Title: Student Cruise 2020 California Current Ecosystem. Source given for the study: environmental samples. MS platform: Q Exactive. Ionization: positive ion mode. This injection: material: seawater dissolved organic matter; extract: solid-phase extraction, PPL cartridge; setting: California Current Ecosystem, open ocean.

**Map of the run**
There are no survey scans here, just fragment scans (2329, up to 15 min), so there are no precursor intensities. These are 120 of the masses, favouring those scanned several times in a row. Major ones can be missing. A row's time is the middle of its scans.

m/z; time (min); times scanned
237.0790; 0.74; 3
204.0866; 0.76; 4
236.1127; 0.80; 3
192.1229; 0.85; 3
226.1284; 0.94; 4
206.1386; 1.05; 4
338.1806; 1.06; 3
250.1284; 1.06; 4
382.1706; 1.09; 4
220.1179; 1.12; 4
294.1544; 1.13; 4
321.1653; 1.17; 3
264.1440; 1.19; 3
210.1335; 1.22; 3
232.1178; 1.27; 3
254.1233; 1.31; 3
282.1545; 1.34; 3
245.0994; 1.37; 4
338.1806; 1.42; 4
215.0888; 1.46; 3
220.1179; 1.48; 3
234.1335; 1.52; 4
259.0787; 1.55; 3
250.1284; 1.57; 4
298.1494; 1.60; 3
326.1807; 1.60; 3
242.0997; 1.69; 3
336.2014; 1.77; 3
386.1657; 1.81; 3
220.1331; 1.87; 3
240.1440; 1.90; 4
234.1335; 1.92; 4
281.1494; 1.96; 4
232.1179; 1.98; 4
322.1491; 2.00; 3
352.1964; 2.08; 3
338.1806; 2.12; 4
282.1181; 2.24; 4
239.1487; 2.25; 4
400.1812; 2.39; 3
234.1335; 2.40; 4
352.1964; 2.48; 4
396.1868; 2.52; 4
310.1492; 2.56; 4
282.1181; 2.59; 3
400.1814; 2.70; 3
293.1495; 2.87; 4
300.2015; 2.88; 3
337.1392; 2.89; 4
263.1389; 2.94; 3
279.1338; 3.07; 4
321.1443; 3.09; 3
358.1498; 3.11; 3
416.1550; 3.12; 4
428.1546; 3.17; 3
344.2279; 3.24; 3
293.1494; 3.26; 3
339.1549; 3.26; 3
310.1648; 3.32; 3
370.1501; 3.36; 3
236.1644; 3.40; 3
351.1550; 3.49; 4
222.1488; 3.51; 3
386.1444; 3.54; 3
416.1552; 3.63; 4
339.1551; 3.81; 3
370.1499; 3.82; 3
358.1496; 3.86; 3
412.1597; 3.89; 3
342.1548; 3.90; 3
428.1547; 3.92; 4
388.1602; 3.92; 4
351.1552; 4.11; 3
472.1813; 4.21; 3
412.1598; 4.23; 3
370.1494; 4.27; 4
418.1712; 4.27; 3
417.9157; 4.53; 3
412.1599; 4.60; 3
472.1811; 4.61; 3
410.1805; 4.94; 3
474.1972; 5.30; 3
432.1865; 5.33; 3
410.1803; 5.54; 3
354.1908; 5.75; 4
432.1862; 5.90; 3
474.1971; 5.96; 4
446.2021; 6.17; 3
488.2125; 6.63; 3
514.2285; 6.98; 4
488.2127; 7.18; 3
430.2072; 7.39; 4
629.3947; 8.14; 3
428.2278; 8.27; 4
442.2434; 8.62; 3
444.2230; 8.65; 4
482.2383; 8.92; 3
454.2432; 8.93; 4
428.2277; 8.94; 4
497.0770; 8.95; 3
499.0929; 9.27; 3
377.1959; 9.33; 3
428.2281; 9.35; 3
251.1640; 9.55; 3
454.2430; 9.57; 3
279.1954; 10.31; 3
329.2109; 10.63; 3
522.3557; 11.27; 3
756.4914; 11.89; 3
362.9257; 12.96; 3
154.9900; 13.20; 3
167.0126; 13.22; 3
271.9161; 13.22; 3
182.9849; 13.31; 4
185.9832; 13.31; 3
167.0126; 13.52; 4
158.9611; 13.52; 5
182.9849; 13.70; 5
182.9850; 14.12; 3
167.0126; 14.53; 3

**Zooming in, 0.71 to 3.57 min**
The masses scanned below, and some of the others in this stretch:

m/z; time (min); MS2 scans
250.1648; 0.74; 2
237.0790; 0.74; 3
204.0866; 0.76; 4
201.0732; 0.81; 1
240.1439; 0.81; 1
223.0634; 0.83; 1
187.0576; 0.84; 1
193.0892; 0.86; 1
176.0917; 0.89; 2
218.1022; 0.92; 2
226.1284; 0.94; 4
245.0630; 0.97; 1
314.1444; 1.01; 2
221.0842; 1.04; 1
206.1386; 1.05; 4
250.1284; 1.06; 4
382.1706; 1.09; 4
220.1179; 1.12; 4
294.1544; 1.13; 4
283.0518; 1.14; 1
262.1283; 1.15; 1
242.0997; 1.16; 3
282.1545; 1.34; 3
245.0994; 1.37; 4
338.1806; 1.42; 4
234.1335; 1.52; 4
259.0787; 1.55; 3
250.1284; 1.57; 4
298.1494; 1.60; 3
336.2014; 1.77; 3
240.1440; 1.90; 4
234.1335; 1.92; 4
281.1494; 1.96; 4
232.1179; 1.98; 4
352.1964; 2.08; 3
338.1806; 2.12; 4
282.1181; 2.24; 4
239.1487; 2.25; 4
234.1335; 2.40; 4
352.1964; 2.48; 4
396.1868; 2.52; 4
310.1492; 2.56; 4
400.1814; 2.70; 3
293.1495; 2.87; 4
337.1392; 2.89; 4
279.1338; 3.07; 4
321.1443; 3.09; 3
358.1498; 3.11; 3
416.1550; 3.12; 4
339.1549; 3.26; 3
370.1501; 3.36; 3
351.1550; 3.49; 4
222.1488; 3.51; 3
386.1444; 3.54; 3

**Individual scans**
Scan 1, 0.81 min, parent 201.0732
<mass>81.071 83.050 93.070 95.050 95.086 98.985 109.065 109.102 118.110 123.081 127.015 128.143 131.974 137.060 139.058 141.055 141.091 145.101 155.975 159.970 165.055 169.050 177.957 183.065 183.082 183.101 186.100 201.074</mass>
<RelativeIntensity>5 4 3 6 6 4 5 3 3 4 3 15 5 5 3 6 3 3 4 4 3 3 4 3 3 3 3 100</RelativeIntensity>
Tentative composition C7H14NaO5+. A better scan would help confirm this.

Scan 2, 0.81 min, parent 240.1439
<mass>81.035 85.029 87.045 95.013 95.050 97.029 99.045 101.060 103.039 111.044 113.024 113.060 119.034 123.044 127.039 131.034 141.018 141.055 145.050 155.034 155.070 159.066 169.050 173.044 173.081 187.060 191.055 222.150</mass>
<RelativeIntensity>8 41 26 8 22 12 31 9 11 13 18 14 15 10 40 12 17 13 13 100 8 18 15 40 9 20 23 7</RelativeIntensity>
Tentative composition C9H22NO6+. This spectrum alone may not be enough to confirm it.
Ranked candidates for C9H18O6 [M+NH4]+: 2-(hydroxymethyl)-6-propan-2-yloxyoxane-3,4,5-triol, CC(C)OC1OC(CO)C(O)C(O)C1O 24%; 2-(hydroxymethyl)-6-propoxyoxane-3,4,5-triol, CCCOC1OC(CO)C(O)C(O)C1O 14%; not listed 62%
Peak assignments: 81.035 C5H5O+; 85.029 C4H5O2+; 87.045 C4H7O2+; 95.013 C5H3O2+; 95.050 C6H7O+; 97.029 C5H5O2+; 99.045 C5H7O2+; 101.060 C5H9O2+; 103.039 C4H7O3+; 111.044 C6H7O2+; 113.024 C5H5O3+; 113.060 C6H9O2+; 119.034 C4H7O4+; 123.044 C7H7O2+; 127.039 C6H7O3+; 131.034 C5H7O4+; 141.055 C7H9O3+; 145.050 C6H9O4+; 155.070 C8H11O3+; 159.066 C7H11O4+; 173.081 C8H13O4+

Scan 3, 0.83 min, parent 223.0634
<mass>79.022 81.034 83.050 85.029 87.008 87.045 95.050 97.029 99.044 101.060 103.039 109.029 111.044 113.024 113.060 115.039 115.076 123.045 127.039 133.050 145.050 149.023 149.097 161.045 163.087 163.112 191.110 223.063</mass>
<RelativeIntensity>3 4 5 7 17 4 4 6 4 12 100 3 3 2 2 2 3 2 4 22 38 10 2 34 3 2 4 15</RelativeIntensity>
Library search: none. No formula scored well. Small ions: 161.045 C6H9O5+, 145.050 C6H9O4+, 133.050 C5H9O4+, 103.039 C4H7O3+, 101.060 C5H9O2+, 87.008 C3H3O3+, 85.029 C4H5O2+.

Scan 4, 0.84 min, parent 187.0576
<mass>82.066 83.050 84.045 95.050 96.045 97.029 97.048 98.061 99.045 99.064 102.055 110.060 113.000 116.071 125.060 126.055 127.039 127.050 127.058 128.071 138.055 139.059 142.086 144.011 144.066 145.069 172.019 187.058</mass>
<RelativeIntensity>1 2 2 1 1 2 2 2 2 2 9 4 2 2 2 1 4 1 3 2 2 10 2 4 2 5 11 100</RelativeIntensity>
The ion is C6H12NaO5+.

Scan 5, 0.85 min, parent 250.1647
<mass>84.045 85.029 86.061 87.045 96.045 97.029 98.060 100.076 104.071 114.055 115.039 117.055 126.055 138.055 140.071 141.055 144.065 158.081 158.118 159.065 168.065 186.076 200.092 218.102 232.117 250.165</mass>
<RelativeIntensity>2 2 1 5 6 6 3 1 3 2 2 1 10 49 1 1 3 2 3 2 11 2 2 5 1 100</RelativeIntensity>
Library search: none. No formula scored well. Small ions: 158.118 C8H16NO2+, 104.071 C4H10NO2+, 87.045 C4H7O2+.

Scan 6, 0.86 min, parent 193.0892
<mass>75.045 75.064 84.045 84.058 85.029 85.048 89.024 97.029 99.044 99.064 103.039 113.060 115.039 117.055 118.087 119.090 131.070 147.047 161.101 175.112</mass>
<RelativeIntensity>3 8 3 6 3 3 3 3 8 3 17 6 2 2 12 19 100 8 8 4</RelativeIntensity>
C8H17O3S+; most likely C8H17O3S as [M]+. No structure assigned.
Ranked candidates for C8H17O3S [M]+: COC(=O)CC(O)CC[S+](C)C (in silico) 14%; not listed 86%
Peak assignments: 99.044 C5H7O2+; 103.039 C4H7O3+ (C4H10S lost); 113.060 C6H9O2+; 119.090 C6H15S+ (C2H2O3 lost); 131.070 C6H11O3+ (C2H6S lost); 147.047 C6H11O2S+ (C2H6O lost)

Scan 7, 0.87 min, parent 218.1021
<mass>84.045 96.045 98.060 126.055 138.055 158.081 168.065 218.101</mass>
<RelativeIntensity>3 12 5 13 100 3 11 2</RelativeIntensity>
[M+H-H2O]+ of C9H17NO6; a weak lead is COC1C(CO)OC(O)C(NC(C)=O)C1O or something close to it.
Ranked candidates for C9H17NO6 [M+H-H2O]+: COC1C(CO)OC(O)C(NC(C)=O)C1O 16%; COC1C(O)C(CO)OC(O)C1NC(C)=O 16%; COCC1OC(O)C(NC(C)=O)C(O)C1O 9%; Methyl 2-acetamido-2-deoxy-glucopyranoside, COC1OC(CO)C(O)C(O)C1NC(C)=O 7%; not listed 52%
Peak assignments: 96.045 C5H6NO+; 98.060 C5H8NO+; 126.055 C6H8NO2+ (C3H8O3 lost); 138.055 C7H8NO2+; 168.065 C8H10NO3+; 218.101 C9H16NO5+ (precursor)

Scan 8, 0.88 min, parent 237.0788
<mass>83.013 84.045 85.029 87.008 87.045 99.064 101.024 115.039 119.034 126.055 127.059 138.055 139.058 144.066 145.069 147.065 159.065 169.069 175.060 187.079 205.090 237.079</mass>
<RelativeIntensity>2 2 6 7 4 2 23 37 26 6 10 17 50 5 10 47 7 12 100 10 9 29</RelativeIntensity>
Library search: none. No formula scored well. Small ions: 159.065 C7H11O4+, 119.034 C4H7O4+, 115.039 C5H7O3+, 101.024 C4H5O3+, 87.008 C3H3O3+, 85.029 C4H5O2+.

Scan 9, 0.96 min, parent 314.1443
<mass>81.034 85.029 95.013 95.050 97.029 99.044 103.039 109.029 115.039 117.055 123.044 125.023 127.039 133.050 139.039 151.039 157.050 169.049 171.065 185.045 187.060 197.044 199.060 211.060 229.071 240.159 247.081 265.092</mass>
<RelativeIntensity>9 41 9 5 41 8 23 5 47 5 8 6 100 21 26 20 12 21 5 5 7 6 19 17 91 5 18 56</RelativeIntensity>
[M+NH4]+ of C11H20O9; a weak lead is COC(=O)C1(OC)CC(O)C(O)C(C(O)C(O)CO)O1 or something close to it.
Ranked candidates for C11H20O9 [M+NH4]+: COC(=O)C1(OC)CC(O)C(O)C(C(O)C(O)CO)O1 20%; not listed 80%
Peak assignments: 81.034 C5H5O+; 85.029 C4H5O2+; 95.013 C5H3O2+; 95.050 C6H7O+; 97.029 C5H5O2+; 99.044 C5H7O2+; 103.039 C4H7O3+; 109.029 C6H5O2+; 115.039 C5H7O3+; 117.055 C5H9O3+; 123.044 C7H7O2+; 125.023 C6H5O3+; 127.039 C6H7O3+; 133.050 C5H9O4+; 139.039 C7H7O3+; 151.039 C8H7O3+; 157.050 C7H9O4+; 169.049 C8H9O4+; 171.065 C8H11O4+; 185.045 C8H9O5+; 187.060 C8H11O5+; 197.044 C9H9O5+; 199.060 C9H11O5+; 211.060 C10H11O5+; 229.071 C10H13O6+; 247.081 C10H15O7+; 265.092 C10H17O8+

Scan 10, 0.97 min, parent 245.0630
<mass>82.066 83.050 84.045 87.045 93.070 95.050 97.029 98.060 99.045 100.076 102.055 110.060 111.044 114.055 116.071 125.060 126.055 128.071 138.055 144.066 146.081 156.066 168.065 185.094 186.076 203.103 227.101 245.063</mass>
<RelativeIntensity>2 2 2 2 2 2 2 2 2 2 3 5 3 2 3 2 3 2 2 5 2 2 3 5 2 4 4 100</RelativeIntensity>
The ion is C8H14NaO7+. Another ion of the same compound would help confirm this.

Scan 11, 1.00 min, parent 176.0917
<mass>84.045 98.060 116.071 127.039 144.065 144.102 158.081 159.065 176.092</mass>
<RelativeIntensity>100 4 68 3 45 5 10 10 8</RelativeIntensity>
[M+H]+ of C7H13NO4; best candidate, uncertain: dimethyl 2-aminopentanedioate, COC(=O)CCC(N)C(=O)OC.
Ranked candidates for C7H13NO4 [M+H]+: dimethyl 2-aminopentanedioate, COC(=O)CCC(N)C(=O)OC 70%; not listed 30%
Peak assignments: 84.045 C4H6NO+ (C3H8O3 lost); 98.060 C5H8NO+ (C2H6O3 lost); 116.071 C5H10NO2+ (C2H4O2 lost); 144.065 C6H10NO3+ (CH4O lost); 158.081 C7H12NO3+ (H2O lost); 159.065 C7H11O4+ (NH3 lost); 176.092 C7H14NO4+ (precursor)

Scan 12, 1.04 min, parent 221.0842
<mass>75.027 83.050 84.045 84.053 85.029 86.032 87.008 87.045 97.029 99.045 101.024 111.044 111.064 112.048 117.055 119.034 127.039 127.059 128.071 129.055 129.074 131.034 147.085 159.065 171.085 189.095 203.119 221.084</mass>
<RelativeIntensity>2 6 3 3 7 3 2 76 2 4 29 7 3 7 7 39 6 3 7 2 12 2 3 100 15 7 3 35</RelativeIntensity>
C9H17O4S+; most likely C9H17O4S as [M]+. No structure assigned.
Ranked candidates for C9H17O4S [M]+: COC(=O)CC(=O)OCCC[S+](C)C (in silico) 12%; not listed 88%
Peak assignments: 83.050 C5H7O+; 85.029 C4H5O2+; 87.045 C4H7O2+; 99.045 C5H7O2+; 101.024 C4H5O3+; 111.044 C6H7O2+; 117.055 C5H9O3+; 119.034 C4H7O4+; 127.039 C6H7O3+; 129.074 C7H13S+ (C2H4O4 lost); 159.065 C7H11O4+ (C2H6S lost); 221.084 C9H17O4S+ (precursor)

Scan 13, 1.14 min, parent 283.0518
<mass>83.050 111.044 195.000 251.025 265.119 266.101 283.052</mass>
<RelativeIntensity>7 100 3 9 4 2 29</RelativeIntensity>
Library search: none. Formula candidates: C17H12ClO2+, score 0.61; C16H12O3P+, score 0.14. Under C17H12ClO2+: assigned product ions: 111.044 C6H7O2+, 83.050 C5H7O+.

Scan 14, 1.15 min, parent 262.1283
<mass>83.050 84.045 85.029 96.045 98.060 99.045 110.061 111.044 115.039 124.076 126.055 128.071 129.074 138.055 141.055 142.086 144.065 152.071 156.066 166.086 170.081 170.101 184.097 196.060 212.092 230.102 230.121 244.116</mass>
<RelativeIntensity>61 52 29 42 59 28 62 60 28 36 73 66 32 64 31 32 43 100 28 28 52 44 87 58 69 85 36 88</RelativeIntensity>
C11H20NO6+; most likely C11H19NO6 as [M+H]+. No structure assigned.
Peak assignments: 83.050 C5H7O+; 84.045 C4H6NO+; 85.029 C4H5O2+; 96.045 C5H6NO+; 98.060 C5H8NO+; 99.045 C5H7O2+; 110.061 C6H8NO+; 111.044 C6H7O2+; 115.039 C5H7O3+; 124.076 C7H10NO+; 126.055 C6H8NO2+; 128.071 C6H10NO2+; 138.055 C7H8NO2+; 141.055 C7H9O3+; 142.086 C7H12NO2+; 144.065 C6H10NO3+; 152.071 C8H10NO2+; 156.066 C7H10NO3+; 166.086 C9H12NO2+; 170.081 C8H12NO3+ (C3H8O3 lost); 184.097 C9H14NO3+ (C2H6O3 lost); 196.060 C9H10NO4+; 212.092 C10H14NO4+; 230.102 C10H16NO5+ (CH4O lost)

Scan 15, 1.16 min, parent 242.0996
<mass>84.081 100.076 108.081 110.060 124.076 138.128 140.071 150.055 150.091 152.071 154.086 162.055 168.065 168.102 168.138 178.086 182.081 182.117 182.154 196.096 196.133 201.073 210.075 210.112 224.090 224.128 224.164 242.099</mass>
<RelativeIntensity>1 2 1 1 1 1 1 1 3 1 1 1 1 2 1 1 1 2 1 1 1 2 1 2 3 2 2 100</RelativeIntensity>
Tentative composition C9H17NNaO5+. A better scan would help confirm this.
Peak assignments: 84.081 C5H10N+; 100.076 C5H10NO+; 108.081 C7H10N+; 110.060 C6H8NO+; 124.076 C7H10NO+; 140.071 C7H10NO2+; 150.055 C8H8NO2+; 150.091 C9H12NO+; 152.071 C8H10NO2+; 154.086 C8H12NO2+; 168.065 C8H10NO3+; 168.102 C9H14NO2+; 182.081 C9H12NO3+; 196.096 C8H15NNaO3+ (CH2O2 lost); 201.073 C7H14NaO5+ (C2H3N lost); 210.075 C8H13NNaO4+ (CH4O lost); 224.090 C9H15NNaO4+ (H2O lost); 242.099 C9H17NNaO5+ (precursor)

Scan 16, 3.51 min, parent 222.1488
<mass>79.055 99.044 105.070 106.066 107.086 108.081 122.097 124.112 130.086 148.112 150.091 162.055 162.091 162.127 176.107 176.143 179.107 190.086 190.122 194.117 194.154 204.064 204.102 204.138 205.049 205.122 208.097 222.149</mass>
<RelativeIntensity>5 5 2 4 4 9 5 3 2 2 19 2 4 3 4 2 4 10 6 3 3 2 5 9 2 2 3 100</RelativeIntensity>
The ion is C13H20NO2+.
Peak assignments: 79.055 C6H7+; 99.044 C5H7O2+; 105.070 C8H9+; 106.066 C7H8N+; 107.086 C8H11+; 108.081 C7H10N+; 122.097 C8H12N+; 124.112 C8H14N+ (C5H6O2 lost); 130.086 C6H12NO2+ (C7H8 lost); 148.112 C10H14N+ (C3H6O2 lost); 150.091 C9H12NO+ (C4H8O lost); 162.091 C10H12NO+ (C3H8O lost); 162.127 C11H16N+ (C2H4O2 lost); 176.107 C11H14NO+ (C2H6O lost); 176.143 C12H18N+ (CH2O2 lost); 179.107 C11H15O2+ (C2H5N lost); 190.122 C12H16NO+ (CH4O lost); 194.117 C11H16NO2+ (C2H4 lost); 194.154 C12H20NO+ (CO lost); 204.138 C13H18NO+ (H2O lost); 205.122 C13H17O2+ (NH3 lost); 222.149 C13H20NO2+ (precursor)

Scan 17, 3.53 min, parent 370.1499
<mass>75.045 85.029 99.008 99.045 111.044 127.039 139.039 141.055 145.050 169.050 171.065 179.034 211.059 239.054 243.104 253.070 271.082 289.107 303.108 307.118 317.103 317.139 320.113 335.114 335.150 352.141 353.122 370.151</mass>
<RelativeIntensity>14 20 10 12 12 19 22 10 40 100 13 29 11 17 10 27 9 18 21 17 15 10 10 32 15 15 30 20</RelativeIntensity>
The ion is C17H24NO8+.
Peak assignments: 75.045 C3H7O2+; 85.029 C4H5O2+; 99.008 C4H3O3+; 99.045 C5H7O2+; 111.044 C6H7O2+; 127.039 C6H7O3+; 139.039 C7H7O3+; 141.055 C7H9O3+; 145.050 C6H9O4+; 169.050 C8H9O4+; 171.065 C8H11O4+; 179.034 C9H7O4+; 271.082 C12H15O7+ (C5H9NO lost); 289.107 C16H17O5+; 303.108 C13H19O8+ (C4H5N lost); 307.118 C16H19O6+ (CH5NO2 lost); 317.103 C17H17O6+ (2 H2O + NH3 lost); 320.113 C16H18NO6+; 335.114 C17H19O7+ (H2O + NH3 lost); 370.151 C17H24NO8+ (precursor)

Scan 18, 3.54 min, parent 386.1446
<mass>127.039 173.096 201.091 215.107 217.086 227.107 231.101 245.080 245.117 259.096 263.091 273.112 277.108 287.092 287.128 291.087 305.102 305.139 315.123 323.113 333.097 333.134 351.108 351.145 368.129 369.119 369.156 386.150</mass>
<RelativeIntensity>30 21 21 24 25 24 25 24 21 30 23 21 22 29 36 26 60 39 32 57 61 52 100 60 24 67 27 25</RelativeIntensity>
C17H24NO9+; most likely C17H20O9 as [M+NH4]+. No structure assigned.
Peak assignments: 127.039 C6H7O3+; 173.096 C12H13O+; 201.091 C13H13O2+; 215.107 C14H15O2+; 217.086 C13H13O3+; 227.107 C15H15O2+; 231.101 C14H15O3+; 259.096 C15H15O4+; 263.091 C14H15O5+; 273.112 C16H17O4+; 277.108 C15H17O5+; 287.092 C16H15O5+; 291.087 C15H15O6+; 305.102 C16H17O6+; 323.113 C16H19O7+ (CH5NO2 lost); 333.097 C17H17O7+ (2 H2O + NH3 lost); 351.108 C17H19O8+ (H2O + NH3 lost); 369.119 C17H21O9+ (NH3 lost)

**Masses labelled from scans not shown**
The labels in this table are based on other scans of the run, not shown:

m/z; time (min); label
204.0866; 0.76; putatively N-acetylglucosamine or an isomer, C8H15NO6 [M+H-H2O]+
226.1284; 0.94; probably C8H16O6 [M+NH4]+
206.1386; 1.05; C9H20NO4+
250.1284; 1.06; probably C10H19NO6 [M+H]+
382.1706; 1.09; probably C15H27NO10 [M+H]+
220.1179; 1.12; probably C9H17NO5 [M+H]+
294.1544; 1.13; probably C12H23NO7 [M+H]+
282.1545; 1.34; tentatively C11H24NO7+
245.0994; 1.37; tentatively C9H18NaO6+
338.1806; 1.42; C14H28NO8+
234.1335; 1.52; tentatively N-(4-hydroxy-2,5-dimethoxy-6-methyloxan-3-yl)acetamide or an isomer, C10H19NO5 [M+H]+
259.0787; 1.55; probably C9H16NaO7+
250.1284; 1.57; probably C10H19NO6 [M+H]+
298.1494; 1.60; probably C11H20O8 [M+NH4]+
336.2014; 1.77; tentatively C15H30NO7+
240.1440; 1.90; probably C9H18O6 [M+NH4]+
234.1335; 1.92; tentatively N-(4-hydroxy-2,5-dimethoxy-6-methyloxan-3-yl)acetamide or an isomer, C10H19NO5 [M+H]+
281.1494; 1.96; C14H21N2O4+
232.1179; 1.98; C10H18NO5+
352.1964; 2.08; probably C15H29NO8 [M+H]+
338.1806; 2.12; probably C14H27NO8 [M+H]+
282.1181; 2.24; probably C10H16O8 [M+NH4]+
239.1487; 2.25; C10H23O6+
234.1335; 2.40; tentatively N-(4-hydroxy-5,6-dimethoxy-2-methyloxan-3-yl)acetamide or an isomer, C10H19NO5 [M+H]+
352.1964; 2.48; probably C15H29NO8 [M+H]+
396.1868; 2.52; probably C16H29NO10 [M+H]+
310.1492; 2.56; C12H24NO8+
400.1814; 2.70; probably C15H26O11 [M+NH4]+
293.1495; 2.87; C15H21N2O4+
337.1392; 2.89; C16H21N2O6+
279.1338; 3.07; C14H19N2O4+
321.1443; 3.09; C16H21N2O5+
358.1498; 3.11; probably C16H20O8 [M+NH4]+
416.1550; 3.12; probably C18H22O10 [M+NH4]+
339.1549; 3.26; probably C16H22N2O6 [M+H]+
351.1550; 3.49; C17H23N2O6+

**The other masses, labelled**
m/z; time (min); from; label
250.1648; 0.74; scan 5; no label
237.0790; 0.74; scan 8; no label
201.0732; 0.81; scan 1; tentatively C7H14NaO5+
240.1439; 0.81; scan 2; tentatively C9H22NO6+
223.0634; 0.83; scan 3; no label
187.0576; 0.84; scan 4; probably C6H12NaO5+
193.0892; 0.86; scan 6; probably C8H17O3S [M]+
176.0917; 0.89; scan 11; tentatively dimethyl 2-aminopentanedioate, C7H13NO4 [M+H]+
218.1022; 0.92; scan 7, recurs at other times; tentatively COC1C(CO)OC(O)C(NC(C)=O)C1O or an isomer, C9H17NO6 [M+H-H2O]+ (perhaps background, or a peak's tail)
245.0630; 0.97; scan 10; probably C8H14NaO7+
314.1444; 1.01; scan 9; tentatively COC(=O)C1(OC)CC(O)C(O)C(C(O)C(O)CO)O1 or an isomer, C11H20O9 [M+NH4]+
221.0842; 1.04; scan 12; probably C9H17O4S [M]+
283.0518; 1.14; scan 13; no label
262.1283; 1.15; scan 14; probably C11H19NO6 [M+H]+
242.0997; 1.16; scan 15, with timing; probably [M+Na]+ of the molecule that gives 220.1179 (C9H17NO5)
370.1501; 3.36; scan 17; C17H24NO8+
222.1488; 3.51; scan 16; C13H20NO2+
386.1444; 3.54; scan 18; probably C17H20O9 [M+NH4]+

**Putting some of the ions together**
- At 1.12 min, 2 masses probably come from one molecule, C9H17NO5: 220.1179 [M+H]+ and 242.0997 [M+Na]+.